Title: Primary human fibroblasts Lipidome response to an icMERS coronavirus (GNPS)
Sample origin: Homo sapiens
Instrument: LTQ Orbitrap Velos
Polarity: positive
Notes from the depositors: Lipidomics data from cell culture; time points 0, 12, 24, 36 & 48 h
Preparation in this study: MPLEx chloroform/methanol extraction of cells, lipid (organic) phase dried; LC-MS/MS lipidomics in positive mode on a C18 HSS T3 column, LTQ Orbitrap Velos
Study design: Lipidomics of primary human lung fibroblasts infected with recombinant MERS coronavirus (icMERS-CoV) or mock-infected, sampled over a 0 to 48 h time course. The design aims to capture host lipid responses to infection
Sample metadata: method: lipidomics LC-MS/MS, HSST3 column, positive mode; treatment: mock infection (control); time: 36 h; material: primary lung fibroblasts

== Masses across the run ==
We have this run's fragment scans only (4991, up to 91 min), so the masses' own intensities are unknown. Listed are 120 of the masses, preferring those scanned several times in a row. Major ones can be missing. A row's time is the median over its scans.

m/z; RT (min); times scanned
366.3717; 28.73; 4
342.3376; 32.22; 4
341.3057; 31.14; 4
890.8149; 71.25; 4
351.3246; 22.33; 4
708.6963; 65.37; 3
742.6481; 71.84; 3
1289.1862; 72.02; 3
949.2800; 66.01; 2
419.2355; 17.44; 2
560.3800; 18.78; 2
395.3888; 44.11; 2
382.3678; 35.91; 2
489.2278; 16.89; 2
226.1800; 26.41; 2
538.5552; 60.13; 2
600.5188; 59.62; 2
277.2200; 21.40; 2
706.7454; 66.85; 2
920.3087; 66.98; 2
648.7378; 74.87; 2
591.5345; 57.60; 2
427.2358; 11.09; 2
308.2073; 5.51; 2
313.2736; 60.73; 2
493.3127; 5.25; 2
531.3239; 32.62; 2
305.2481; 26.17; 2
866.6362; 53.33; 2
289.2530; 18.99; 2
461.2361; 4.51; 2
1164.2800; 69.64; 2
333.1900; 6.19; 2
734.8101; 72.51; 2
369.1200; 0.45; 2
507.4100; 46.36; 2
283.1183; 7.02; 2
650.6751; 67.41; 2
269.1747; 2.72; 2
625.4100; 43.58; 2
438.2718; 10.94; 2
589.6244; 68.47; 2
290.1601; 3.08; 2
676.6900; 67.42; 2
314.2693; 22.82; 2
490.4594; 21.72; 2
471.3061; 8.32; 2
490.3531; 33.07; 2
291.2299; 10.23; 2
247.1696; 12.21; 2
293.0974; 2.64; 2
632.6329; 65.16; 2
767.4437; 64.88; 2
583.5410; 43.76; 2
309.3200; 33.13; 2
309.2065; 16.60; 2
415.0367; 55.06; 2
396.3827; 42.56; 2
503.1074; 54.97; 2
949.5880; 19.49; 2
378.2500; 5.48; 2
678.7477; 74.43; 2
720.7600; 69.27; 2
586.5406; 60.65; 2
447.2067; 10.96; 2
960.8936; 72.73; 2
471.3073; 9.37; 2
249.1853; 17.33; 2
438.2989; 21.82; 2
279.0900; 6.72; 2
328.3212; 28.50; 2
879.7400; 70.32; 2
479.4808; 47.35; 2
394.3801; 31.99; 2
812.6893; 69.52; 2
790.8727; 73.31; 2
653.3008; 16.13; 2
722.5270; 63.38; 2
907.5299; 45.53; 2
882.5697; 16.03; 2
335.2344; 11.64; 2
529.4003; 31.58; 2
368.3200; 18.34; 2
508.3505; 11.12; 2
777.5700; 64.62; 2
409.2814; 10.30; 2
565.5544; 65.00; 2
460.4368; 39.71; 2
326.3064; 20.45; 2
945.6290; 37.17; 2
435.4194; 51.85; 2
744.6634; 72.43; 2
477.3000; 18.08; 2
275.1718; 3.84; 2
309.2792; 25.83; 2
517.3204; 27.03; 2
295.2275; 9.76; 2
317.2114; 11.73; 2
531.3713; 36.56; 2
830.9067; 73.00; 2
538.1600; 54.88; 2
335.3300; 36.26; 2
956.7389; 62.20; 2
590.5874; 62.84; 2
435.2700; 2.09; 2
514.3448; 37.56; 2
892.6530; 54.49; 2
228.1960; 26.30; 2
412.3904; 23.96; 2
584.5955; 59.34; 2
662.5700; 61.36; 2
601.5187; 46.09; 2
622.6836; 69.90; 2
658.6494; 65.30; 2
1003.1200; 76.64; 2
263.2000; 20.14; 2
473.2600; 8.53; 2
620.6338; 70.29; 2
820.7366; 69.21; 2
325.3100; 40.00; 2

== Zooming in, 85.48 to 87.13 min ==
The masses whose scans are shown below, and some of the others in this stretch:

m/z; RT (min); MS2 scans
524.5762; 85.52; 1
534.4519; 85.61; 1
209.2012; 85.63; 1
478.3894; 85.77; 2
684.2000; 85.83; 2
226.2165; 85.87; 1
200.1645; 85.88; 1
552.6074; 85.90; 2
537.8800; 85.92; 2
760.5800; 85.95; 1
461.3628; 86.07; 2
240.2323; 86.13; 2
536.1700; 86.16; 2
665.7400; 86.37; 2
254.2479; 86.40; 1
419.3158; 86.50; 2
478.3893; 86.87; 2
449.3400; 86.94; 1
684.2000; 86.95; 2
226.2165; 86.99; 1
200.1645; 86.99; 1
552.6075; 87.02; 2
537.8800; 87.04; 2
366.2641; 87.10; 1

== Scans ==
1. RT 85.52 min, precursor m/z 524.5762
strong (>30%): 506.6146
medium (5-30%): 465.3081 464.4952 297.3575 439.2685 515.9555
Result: Tentative composition C35H74NO+. A better scan would help confirm this.

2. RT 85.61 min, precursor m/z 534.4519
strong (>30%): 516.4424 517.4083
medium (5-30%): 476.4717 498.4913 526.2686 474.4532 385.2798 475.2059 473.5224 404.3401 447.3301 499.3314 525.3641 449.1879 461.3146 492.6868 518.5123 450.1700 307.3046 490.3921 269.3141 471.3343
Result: Tentative composition C33H60NO4+.

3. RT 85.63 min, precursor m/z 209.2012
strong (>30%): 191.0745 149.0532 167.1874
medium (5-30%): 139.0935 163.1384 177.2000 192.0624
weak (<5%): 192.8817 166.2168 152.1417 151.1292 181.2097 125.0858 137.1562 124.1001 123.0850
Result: Composition C13H25N2+; not identified further. A better scan would help confirm this. Some main peaks are unassigned, so the spectrum may be mixed.

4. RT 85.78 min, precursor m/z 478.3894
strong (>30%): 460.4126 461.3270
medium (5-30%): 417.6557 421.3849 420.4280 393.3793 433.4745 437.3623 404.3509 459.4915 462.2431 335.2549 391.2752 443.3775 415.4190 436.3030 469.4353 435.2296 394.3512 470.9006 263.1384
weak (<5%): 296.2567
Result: Tentative composition C29H52NO4+. A better scan would help confirm this. Some main peaks are unassigned, so the spectrum may be mixed.

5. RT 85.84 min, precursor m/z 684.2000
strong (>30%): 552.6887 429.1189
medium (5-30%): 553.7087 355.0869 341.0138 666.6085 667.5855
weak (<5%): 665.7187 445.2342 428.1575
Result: Likely siloxane background ion. A better scan would help confirm this.

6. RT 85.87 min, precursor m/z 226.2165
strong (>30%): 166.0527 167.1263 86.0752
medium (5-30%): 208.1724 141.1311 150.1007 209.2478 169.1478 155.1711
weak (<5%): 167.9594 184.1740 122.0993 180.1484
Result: Tentative composition C14H28NO+. A better scan would help confirm this. Some main peaks are unassigned, so the spectrum may be mixed.

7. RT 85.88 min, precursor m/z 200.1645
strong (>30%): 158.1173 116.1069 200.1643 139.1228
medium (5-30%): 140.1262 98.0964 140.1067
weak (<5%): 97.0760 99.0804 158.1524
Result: Likely formula C11H21NO2 ([M+H]+, ion C11H22NO2+).
Peaks:
- 200.1643 = C11H22NO2+ (precursor)
- 158.1173 = C8H16NO2+ (C3H6 lost)
- 140.1067 = C8H14NO+ (C3H8O lost)
- 116.1069 = C6H14NO+ (C5H8O lost)
- 98.0964 = C6H12N+ (C5H10O2 lost)

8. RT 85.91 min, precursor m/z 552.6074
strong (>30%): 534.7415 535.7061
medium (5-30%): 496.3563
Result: Tentative composition C37H78NO+.

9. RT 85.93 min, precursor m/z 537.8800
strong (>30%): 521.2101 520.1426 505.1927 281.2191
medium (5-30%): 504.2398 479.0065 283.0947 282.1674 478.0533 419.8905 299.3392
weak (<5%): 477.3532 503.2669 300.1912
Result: Likely inorganic or metal-containing ion. A better scan would help confirm this.

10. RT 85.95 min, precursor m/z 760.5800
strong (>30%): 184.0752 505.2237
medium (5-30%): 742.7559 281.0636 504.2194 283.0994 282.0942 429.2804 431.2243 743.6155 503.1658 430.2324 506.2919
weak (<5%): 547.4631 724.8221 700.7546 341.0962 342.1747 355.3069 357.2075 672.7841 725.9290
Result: Tentative composition C42H83NO8P+. A better scan would help confirm this.

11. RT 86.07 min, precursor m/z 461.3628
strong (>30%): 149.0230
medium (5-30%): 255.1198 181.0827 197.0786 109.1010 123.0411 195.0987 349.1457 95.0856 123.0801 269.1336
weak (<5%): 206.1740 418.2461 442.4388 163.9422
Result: Likely formula C29H48O4 ([M+H]+, ion C29H49O4+). Class: Benzene and substituted derivatives. A better scan would help confirm this.
Peaks:
- 149.0230 = C8H5O3+
- 123.0801 = C8H11O+
- 109.1010 = C8H13+
- 95.0856 = C7H11+
Possible structures for C29H48O4 [M+H]+ (probability):
- 1-O-decyl 2-O-undecyl benzene-1,2-dicarboxylate, CCCCCCCCCCCOC(=O)c1ccccc1C(=O)OCCCCCCCCCC (21%)
- 2-henicosoxycarbonylbenzoic acid, CCCCCCCCCCCCCCCCCCCCCOC(=O)c1ccccc1C(=O)O (10%)
- none of these (69%)

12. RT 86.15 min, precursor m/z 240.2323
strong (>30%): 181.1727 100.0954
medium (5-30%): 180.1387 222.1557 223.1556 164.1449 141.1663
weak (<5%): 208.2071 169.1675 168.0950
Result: Tentative composition C15H30NO+. A better scan would help confirm this. Some main peaks are unassigned, so the spectrum may be mixed.

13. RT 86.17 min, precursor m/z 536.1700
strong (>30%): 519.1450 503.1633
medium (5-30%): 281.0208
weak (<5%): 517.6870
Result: Likely siloxane background ion. A better scan would help confirm this.

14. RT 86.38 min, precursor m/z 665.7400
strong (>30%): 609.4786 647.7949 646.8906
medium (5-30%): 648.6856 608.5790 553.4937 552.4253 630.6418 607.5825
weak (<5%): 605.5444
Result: Likely inorganic or metal-containing ion. A better scan would help confirm this.

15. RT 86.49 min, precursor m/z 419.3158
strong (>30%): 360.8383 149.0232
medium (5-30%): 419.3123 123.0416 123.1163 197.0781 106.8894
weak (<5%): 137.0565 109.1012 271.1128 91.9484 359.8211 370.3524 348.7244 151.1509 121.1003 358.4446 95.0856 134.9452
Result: Likely formula C26H42O4 ([M+H]+, ion C26H43O4+).

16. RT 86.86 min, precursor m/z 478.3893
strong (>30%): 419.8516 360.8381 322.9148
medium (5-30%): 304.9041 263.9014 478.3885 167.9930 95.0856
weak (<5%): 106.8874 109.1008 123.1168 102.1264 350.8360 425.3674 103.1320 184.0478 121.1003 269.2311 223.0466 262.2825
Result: Tentative composition C29H52NO4+. A better scan would help confirm this. Some main peaks are unassigned, so the spectrum may be mixed.

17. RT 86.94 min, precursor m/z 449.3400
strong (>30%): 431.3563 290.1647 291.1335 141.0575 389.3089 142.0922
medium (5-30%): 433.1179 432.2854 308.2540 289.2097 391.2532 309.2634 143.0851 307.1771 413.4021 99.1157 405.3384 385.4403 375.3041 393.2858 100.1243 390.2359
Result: Small ions: 143.0851 C11H11+, 99.1157 C7H15+. Formula: undetermined. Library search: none.

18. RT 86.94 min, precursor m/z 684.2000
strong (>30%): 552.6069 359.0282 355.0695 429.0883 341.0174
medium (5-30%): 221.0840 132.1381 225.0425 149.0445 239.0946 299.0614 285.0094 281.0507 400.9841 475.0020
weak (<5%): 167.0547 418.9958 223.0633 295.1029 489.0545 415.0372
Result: Likely siloxane background ion.

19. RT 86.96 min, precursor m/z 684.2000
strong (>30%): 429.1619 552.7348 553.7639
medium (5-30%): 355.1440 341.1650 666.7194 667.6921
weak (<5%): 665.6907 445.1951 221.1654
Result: Likely siloxane background ion. A better scan would help confirm this.

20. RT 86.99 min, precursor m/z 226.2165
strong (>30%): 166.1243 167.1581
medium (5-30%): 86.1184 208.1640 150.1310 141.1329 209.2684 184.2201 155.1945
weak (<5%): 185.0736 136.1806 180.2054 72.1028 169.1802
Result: Tentative composition C14H28NO+. A better scan would help confirm this. Some main peaks are unassigned, so the spectrum may be mixed.

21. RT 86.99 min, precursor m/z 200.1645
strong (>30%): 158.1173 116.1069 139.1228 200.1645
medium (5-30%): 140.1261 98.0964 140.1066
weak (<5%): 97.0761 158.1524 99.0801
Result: Likely formula C11H21NO2 ([M+H]+, ion C11H22NO2+).
Peaks:
- 200.1645 = C11H22NO2+ (precursor)
- 158.1173 = C8H16NO2+ (C3H6 lost)
- 140.1066 = C8H14NO+ (C3H8O lost)
- 116.1069 = C6H14NO+ (C5H8O lost)
- 98.0964 = C6H12N+ (C5H10O2 lost)

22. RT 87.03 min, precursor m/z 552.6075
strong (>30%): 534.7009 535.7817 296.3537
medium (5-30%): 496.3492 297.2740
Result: Tentative composition C37H78NO+.

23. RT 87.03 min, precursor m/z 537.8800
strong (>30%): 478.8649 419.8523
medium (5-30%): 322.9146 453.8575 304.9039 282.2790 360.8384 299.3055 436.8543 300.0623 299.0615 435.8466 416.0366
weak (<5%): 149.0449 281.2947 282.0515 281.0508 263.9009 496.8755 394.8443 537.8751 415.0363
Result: Likely inorganic or metal-containing ion.

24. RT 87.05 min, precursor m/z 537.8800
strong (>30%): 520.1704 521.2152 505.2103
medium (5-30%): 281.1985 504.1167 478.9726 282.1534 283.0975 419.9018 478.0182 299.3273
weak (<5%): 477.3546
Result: Likely inorganic or metal-containing ion. A better scan would help confirm this.

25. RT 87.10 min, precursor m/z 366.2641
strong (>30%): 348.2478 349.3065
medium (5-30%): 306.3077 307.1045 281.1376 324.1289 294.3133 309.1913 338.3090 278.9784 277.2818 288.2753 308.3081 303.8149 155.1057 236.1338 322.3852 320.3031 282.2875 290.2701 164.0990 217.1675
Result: Tentative composition C21H36NO4+. Some main peaks are unassigned, so the spectrum may be mixed.

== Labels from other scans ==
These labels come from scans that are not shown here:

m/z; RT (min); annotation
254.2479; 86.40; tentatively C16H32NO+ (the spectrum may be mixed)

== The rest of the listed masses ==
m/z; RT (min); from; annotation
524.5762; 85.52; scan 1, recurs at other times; tentatively C35H74NO+ (perhaps background, or a peak's tail)
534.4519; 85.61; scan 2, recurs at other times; tentatively C33H60NO4+ (perhaps background, or a peak's tail)
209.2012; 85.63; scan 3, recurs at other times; probably C13H25N2+ (the spectrum may be mixed) (perhaps background, or a peak's tail)
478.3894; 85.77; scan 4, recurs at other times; tentatively C29H52NO4+ (the spectrum may be mixed) (perhaps background, or a peak's tail)
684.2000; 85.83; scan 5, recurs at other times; probably a siloxane background ion (perhaps background, or a peak's tail)
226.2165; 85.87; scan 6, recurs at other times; tentatively C14H28NO+ (the spectrum may be mixed) (perhaps background, or a peak's tail)
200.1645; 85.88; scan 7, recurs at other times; probably C11H21NO2 [M+H]+ (perhaps background, or a peak's tail)
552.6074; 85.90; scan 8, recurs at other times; tentatively C37H78NO+ (perhaps background, or a peak's tail)
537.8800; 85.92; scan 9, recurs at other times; probably an inorganic or metal-containing ion (perhaps background, or a peak's tail)
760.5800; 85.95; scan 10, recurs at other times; tentatively C42H83NO8P+ (perhaps background, or a peak's tail)
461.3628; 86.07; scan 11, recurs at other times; probably C29H48O4 [M+H]+ (perhaps background, or a peak's tail)
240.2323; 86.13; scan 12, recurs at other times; tentatively C15H30NO+ (the spectrum may be mixed) (perhaps background, or a peak's tail)
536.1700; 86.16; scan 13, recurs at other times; probably a siloxane background ion (perhaps background, or a peak's tail)
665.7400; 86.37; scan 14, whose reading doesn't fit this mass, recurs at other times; not assigned (perhaps background, or a peak's tail)
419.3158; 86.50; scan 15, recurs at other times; probably C26H42O4 [M+H]+ (perhaps background, or a peak's tail)
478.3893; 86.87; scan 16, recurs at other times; tentatively C29H52NO4+ (the spectrum may be mixed) (perhaps background, or a peak's tail)
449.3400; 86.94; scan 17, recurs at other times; not assigned (perhaps background, or a peak's tail)
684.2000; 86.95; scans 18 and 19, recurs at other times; probably a siloxane background ion (perhaps background, or a peak's tail)
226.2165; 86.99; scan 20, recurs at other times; tentatively C14H28NO+ (the spectrum may be mixed) (perhaps background, or a peak's tail)
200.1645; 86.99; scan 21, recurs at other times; probably C11H21NO2 [M+H]+ (perhaps background, or a peak's tail)
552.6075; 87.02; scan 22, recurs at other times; tentatively C37H78NO+ (perhaps background, or a peak's tail)
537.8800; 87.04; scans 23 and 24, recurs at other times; probably an inorganic or metal-containing ion (perhaps background, or a peak's tail)
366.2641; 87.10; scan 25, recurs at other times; tentatively C21H36NO4+ (the spectrum may be mixed) (perhaps background, or a peak's tail)